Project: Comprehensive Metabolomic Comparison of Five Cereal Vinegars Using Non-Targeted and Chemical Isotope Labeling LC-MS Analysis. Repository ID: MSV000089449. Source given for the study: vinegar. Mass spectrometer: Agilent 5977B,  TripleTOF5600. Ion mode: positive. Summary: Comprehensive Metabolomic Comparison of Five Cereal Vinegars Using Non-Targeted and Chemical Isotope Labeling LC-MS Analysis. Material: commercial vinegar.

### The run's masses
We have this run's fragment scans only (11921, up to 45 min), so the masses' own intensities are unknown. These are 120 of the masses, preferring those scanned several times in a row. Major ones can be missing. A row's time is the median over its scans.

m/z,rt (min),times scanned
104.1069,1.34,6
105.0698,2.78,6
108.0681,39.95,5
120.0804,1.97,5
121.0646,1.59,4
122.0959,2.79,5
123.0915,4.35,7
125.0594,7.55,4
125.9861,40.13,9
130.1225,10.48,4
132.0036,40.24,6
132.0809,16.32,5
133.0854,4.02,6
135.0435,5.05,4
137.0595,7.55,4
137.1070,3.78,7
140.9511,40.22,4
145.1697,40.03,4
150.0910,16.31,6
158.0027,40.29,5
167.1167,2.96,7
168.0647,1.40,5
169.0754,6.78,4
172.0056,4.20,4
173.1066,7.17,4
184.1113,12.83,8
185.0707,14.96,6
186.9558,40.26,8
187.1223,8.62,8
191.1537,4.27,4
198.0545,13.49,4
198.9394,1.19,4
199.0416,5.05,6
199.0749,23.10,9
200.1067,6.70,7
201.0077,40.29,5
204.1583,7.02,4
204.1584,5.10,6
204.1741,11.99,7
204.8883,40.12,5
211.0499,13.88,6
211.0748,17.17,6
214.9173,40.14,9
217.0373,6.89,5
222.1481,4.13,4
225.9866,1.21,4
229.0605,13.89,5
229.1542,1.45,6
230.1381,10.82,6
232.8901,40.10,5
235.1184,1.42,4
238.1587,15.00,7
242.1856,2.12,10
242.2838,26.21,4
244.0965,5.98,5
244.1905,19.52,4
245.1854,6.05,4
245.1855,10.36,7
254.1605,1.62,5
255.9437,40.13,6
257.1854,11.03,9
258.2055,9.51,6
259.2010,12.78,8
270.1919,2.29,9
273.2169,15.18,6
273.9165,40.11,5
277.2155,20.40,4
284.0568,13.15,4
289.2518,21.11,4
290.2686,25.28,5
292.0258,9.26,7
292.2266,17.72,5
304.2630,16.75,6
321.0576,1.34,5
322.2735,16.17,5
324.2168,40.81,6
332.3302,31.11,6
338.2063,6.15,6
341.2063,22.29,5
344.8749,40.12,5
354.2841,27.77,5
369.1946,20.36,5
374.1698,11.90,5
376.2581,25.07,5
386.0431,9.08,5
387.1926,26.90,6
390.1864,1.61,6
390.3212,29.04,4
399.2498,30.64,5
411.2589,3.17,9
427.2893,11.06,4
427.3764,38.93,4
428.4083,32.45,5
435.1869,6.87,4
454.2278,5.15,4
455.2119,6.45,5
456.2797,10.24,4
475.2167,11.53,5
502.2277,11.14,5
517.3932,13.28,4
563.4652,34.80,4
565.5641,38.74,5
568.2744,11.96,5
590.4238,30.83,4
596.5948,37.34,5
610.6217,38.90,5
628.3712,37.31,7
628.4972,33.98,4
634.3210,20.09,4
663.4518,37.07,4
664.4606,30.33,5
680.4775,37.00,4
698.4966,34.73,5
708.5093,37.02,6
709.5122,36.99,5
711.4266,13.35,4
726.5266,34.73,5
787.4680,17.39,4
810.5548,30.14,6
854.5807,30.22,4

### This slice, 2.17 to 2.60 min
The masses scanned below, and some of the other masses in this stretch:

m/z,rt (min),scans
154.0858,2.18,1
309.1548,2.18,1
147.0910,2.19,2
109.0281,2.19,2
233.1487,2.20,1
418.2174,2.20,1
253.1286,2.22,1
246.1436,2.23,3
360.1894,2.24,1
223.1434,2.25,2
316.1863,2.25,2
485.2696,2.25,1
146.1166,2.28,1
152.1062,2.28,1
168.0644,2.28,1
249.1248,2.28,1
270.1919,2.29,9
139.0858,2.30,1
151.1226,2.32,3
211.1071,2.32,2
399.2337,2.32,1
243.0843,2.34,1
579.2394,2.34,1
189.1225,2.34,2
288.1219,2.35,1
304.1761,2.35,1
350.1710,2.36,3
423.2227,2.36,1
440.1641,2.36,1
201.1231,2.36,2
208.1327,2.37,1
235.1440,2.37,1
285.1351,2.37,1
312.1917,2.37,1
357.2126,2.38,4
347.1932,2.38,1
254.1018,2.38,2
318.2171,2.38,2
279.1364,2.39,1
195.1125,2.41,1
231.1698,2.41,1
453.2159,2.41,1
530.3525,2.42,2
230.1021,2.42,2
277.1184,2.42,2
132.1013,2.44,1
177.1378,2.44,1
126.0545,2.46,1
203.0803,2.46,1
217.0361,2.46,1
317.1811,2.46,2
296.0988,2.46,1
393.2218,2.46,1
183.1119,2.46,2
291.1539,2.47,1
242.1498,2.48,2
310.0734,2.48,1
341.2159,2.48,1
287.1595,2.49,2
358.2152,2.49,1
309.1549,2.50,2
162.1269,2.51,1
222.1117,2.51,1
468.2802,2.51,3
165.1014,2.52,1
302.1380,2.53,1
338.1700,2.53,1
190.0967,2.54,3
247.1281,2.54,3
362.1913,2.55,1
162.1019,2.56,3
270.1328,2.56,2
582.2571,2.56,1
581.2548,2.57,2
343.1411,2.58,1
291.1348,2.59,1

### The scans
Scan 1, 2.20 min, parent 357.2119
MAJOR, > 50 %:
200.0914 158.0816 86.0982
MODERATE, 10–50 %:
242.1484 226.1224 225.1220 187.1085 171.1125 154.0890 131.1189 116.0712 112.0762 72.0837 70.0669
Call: Ion formula probably C16H29N4O5+. (p = 0.59)

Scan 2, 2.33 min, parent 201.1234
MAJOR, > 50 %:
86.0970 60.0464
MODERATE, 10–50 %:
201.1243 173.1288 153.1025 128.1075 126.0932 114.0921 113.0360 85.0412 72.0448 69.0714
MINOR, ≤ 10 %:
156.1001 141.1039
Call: Neutral losses: CO to 173.1288, C2H5NO2 to 126.0932. Ion C9H17N2O3+, likely [M+H]+ of C9H16N2O3; structure open. (p = 0.86)

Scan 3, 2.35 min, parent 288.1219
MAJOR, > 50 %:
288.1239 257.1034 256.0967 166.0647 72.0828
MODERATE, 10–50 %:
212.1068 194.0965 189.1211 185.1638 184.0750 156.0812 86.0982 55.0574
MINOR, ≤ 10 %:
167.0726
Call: Neutral losses: CH4O to 256.0967, C5H8O4 to 156.0812. Ion C16H18NO4+, likely [M+H]+ of C16H17NO4; structure open. (p = 0.85)

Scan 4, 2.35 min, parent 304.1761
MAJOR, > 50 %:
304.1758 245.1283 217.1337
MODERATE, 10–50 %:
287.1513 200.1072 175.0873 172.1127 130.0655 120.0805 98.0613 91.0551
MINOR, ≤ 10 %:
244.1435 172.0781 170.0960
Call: Neutral losses: NH3 to 287.1513. Likely N=C(N)NCCCC1NC(=O)C(Cc2ccccc2)NC1=O or a close isomer (C15H21N5O2, [M+H]+). (p = 0.77) Likely class: Carboxylic acids and derivatives.

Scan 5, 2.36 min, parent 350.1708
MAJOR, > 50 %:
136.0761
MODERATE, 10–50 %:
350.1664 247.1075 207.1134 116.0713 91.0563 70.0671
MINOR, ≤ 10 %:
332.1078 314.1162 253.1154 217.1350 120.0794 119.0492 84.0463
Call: [M+H]+ of C17H23N3O5; a weak lead is Ala-Tyr-Pro, CC(N)C(=O)NC(Cc1ccc(O)cc1)C(=O)N1CCCC1C(=O)O or something close to it. (p = 0.52). Likely class: Carboxylic acids and derivatives.
Possible structures for C17H23N3O5 [M+H]+ (probability): 0.26 Ala-Tyr-Pro, CC(N)C(=O)NC(Cc1ccc(O)cc1)C(=O)N1CCCC1C(=O)O; 0.14 Tyr-Ala-Pro, CC(NC(=O)C(N)Cc1ccc(O)cc1)C(=O)N1CCCC1C(=O)O; 0.60 something else

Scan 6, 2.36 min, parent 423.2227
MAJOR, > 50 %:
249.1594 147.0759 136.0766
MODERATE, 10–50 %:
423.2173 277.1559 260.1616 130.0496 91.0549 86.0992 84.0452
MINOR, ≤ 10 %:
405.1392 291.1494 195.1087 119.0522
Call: [M+H]+ of C20H30N4O6; a weak lead is Tyr-Leu-Gln, CC(C)CC(NC(=O)C(N)Cc1ccc(O)cc1)C(=O)NC(CCC(N)=O)C(=O)O or something close to it. (p = 0.52). Likely class: Polypeptides.
Possible structures for C20H30N4O6 [M+H]+ (probability): 0.17 Tyr-Leu-Gln, CC(C)CC(NC(=O)C(N)Cc1ccc(O)cc1)C(=O)NC(CCC(N)=O)C(=O)O; 0.83 something else

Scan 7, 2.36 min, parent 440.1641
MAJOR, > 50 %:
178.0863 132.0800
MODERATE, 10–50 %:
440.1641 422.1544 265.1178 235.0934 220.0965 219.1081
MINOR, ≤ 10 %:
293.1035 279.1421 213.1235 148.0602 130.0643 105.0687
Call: Neutral losses: H2O to 422.1544.

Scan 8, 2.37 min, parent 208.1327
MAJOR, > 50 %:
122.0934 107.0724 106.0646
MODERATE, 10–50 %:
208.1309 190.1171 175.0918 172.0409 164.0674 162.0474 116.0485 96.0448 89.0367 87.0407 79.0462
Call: Composition C12H18NO2+; not identified further. Much of the strong signal is not assigned to this ion.

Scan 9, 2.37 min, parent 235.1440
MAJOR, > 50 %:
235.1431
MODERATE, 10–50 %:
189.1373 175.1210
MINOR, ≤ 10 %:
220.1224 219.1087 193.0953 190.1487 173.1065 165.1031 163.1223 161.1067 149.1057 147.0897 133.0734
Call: Composition C13H19N2O2+; not identified further. A better scan would help confirm this.

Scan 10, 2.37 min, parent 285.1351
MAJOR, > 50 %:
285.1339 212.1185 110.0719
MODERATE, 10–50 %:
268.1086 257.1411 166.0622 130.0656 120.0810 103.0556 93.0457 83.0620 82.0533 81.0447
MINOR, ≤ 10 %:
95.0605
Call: Neutral losses: NH3 to 268.1086, CO to 257.1411. [M+H]+ of C15H16N4O2; a weak lead is CYCLO(-HIS-PHE), O=C1NC(Cc2cnc[nH]2)C(=O)NC1Cc1ccccc1 or something close to it. (p = 0.70) Likely class: Carboxylic acids and derivatives.

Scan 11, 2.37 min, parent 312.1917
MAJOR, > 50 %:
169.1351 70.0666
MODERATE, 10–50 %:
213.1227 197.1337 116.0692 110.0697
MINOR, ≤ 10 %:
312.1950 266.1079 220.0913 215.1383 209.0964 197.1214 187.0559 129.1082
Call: Composition C15H26N3O4+; not identified further. A better scan would help confirm this.

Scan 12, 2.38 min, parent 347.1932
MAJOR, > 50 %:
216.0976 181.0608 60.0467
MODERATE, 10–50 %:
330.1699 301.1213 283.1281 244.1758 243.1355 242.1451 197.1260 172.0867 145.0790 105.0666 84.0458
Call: Ion formula probably C14H27N4O6+. The call may need more than this one scan.

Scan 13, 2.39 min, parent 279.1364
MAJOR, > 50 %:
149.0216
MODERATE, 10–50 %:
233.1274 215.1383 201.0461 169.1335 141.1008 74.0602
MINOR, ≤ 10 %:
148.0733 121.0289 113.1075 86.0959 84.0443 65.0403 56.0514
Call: Fragments with one fitting formula: 113.1075 C6H13N2+, 86.0959 C5H12N+, 84.0443 C4H6NO+, 74.0602 C3H8NO+.

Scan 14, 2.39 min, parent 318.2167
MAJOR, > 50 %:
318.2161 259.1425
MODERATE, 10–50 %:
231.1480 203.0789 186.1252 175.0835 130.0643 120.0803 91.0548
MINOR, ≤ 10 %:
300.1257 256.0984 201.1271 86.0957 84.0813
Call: Fragments with one fitting formula: 120.0803 C8H10N+, 91.0548 C7H7+, 86.0957 C5H12N+, 84.0813 C5H10N+. Formula candidates: C18H28N3O2+ 0.42.

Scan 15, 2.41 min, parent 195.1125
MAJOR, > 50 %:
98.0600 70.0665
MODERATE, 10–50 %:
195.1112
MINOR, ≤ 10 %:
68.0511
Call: Composition C10H15N2O2+; not identified further. A better scan would help confirm this.

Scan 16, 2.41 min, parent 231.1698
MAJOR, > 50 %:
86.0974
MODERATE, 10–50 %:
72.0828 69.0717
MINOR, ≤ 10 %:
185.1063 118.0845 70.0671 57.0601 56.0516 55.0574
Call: Ion formula probably C11H23N2O3+. Another ion of the same compound would help confirm this. (p = 0.85)

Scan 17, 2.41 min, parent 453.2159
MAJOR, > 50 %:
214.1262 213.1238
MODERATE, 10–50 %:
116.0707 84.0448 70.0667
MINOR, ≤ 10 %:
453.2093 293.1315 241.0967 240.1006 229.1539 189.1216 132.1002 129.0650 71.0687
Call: Fragments with one fitting formula: 116.0707 C5H10NO2+, 84.0448 C4H6NO+.

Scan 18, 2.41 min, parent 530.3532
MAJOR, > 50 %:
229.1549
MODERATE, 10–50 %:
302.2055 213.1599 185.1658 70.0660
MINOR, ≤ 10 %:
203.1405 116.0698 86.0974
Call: Fragments with one fitting formula: 116.0698 C5H10NO2+, 86.0974 C5H12N+, 70.0660 C4H8N+.

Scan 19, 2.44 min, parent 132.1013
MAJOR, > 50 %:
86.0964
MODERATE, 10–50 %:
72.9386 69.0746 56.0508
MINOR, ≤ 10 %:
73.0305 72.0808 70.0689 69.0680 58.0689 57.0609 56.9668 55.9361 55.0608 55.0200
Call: Neutral losses: CH2O2 to 86.0964. [M+H]+ of C6H13NO2; a weak lead is Isoleucine, CCC(C)C(N)C(=O)O or something close to it. (p = 0.62) Likely class: Carboxylic acids and derivatives. A better scan would help confirm this.

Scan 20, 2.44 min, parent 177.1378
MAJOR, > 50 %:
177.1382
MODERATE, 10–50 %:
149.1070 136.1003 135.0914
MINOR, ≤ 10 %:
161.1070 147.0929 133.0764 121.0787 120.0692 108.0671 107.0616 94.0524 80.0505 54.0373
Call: Ion C11H17N2+, likely [M+H]+ of C11H16N2; structure open. (p = 0.98).
Possible structures for C11H16N2 [M+H]+ (probability): 0.11 1,2,3,4,6,7,8,9-octahydropyrido[1,2-a]benzimidazole, C1CCc2c(nc3n2CCCC3)C1; 0.89 something else

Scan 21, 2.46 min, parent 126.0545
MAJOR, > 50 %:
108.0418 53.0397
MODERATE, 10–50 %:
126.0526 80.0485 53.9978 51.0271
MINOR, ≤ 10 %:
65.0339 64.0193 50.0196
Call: Ion C6H8NO2+, likely [M+H]+ of C6H7NO2; structure open. (p = 0.92).
Possible structures for C6H7NO2 [M+H]+ (probability): 0.06 4-Aminocatechol, Nc1ccc(O)c(O)c1; 0.04 3-aminobenzene-1,2-diol, Nc1cccc(O)c1O; 0.90 something else

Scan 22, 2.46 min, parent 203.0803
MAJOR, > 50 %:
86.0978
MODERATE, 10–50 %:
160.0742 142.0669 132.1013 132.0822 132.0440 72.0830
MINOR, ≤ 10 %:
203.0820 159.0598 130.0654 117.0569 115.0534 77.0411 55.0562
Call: Neutral losses: HNCO to 160.0742. Ion formula probably C11H11N2O2+. The call may need more than this one scan. Much of the strong signal is not assigned to this ion.

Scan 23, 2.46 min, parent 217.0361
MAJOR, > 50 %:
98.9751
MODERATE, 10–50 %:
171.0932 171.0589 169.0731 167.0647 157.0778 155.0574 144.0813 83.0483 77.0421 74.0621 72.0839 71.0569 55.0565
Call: Unknown.

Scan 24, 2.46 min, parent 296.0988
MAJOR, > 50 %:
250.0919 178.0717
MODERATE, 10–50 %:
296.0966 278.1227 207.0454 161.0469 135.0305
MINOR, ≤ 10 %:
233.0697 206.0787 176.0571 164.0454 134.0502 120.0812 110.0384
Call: Not annotated.

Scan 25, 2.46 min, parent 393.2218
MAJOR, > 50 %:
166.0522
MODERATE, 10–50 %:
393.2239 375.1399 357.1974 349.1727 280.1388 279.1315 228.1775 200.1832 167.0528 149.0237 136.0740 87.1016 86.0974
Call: Ion formula probably C17H34N3O5S+. The selected precursor is its M+1 isotope peak. (p = 0.64)

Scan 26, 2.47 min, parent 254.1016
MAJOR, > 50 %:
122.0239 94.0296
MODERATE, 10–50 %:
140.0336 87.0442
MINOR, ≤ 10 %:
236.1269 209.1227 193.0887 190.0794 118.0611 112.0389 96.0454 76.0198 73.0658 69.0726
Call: Ion C12H16NO5+, likely [M+H]+ of C12H15NO5; structure open. (p = 0.84)

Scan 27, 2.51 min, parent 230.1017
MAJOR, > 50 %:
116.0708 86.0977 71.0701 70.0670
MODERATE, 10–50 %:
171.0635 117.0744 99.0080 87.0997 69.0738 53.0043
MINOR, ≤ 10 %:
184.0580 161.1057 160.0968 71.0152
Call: Ion formula probably C10H16NO5+.

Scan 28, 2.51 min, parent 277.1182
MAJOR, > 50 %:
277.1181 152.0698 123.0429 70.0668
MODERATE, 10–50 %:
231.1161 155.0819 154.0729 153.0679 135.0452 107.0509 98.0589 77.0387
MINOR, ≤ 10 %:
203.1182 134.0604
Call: [M+H]+ of C14H16N2O4; a weak lead is JS-3, O=C1NC(Cc2ccc(O)c(O)c2)C(=O)N2CCCC12 or something close to it.

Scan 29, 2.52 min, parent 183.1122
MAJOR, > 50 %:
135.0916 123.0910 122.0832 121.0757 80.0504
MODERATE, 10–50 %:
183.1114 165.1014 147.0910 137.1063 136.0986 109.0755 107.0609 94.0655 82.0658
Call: Composition C9H15N2O2+; not identified further. (p = 0.99) Likely class: Diazines.

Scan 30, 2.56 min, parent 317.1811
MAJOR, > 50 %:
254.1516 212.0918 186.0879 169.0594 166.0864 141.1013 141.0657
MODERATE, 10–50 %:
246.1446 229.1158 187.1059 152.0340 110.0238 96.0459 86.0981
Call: Ion C13H25N4O5+, likely [M+H]+ of C13H24N4O5; structure open. A better scan would help confirm this. (p = 0.89).
Possible structures for C13H24N4O5 [M+H]+ (probability): 0.11 Ala-Asn-Leu, CC(C)CC(NC(=O)C(CC(N)=O)NC(=O)C(C)N)C(=O)O; 0.06 Ala-Asn-Ile, CCC(C)C(NC(=O)C(CC(N)=O)NC(=O)C(C)N)C(=O)O; 0.83 something else

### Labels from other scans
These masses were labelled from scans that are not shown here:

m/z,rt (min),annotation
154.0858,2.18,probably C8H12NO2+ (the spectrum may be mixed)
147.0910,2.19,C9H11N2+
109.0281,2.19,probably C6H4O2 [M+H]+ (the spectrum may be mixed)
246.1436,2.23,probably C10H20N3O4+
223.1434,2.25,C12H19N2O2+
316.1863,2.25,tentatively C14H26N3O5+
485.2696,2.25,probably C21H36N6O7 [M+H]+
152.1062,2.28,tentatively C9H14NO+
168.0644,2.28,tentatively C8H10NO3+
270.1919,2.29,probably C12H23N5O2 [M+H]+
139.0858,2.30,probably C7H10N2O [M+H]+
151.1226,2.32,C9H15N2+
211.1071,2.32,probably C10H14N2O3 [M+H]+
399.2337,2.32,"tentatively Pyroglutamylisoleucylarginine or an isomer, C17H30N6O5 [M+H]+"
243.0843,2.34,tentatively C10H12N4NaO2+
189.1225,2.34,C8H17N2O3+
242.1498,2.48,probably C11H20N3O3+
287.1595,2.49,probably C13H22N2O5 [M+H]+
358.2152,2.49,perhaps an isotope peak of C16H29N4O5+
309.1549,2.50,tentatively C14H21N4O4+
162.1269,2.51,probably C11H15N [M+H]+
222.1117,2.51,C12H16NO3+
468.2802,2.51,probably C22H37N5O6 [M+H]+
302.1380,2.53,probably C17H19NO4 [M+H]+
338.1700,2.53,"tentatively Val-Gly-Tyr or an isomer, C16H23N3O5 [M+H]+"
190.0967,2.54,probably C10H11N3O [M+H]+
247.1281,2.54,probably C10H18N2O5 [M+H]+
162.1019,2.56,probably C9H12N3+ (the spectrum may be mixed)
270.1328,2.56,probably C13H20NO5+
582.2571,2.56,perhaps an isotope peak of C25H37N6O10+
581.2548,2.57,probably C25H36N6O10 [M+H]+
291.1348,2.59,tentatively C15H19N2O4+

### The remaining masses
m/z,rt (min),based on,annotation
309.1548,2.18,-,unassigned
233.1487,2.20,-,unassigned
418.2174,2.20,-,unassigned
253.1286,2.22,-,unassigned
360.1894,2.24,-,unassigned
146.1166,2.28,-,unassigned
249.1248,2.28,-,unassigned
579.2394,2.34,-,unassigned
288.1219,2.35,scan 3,probably C16H17NO4 [M+H]+
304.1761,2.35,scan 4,"likely N=C(N)NCCCC1NC(=O)C(Cc2ccccc2)NC1=O or an isomer, C15H21N5O2 [M+H]+"
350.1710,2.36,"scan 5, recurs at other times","tentatively Ala-Tyr-Pro or an isomer, C17H23N3O5 [M+H]+ (perhaps background, or a peak's tail)"
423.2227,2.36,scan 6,"tentatively Tyr-Leu-Gln or an isomer, C20H30N4O6 [M+H]+"
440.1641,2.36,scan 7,unassigned
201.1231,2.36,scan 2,probably C9H16N2O3 [M+H]+
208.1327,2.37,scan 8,probably C12H18NO2+ (the spectrum may be mixed)
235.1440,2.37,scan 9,probably C13H19N2O2+
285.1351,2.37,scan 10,"tentatively CYCLO(-HIS-PHE) or an isomer, C15H16N4O2 [M+H]+"
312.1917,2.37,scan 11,probably C15H26N3O4+
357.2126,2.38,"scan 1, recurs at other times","tentatively C16H29N4O5+ (perhaps background, or a peak's tail)"
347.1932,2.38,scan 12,tentatively C14H27N4O6+
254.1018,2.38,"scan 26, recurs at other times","probably C12H15NO5 [M+H]+ (perhaps background, or a peak's tail)"
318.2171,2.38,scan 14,unassigned
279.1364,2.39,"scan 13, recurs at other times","unassigned (perhaps background, or a peak's tail)"
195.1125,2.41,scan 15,probably C10H15N2O2+
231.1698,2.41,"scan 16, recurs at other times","tentatively C11H23N2O3+ (perhaps background, or a peak's tail)"
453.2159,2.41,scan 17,unassigned
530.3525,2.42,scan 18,unassigned
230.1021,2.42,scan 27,tentatively C10H16NO5+
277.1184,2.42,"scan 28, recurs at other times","tentatively JS-3 or an isomer, C14H16N2O4 [M+H]+ (perhaps background, or a peak's tail)"
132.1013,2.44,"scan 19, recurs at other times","tentatively Isoleucine or an isomer, C6H13NO2 [M+H]+ (perhaps background, or a peak's tail)"
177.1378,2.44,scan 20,probably C11H16N2 [M+H]+
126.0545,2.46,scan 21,probably C6H7NO2 [M+H]+
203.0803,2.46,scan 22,tentatively C11H11N2O2+ (the spectrum may be mixed)
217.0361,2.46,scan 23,unassigned
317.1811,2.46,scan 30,probably C13H24N4O5 [M+H]+
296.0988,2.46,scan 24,unassigned
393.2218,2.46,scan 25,perhaps an isotope peak of C17H34N3O5S+
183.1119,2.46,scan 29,C9H15N2O2+
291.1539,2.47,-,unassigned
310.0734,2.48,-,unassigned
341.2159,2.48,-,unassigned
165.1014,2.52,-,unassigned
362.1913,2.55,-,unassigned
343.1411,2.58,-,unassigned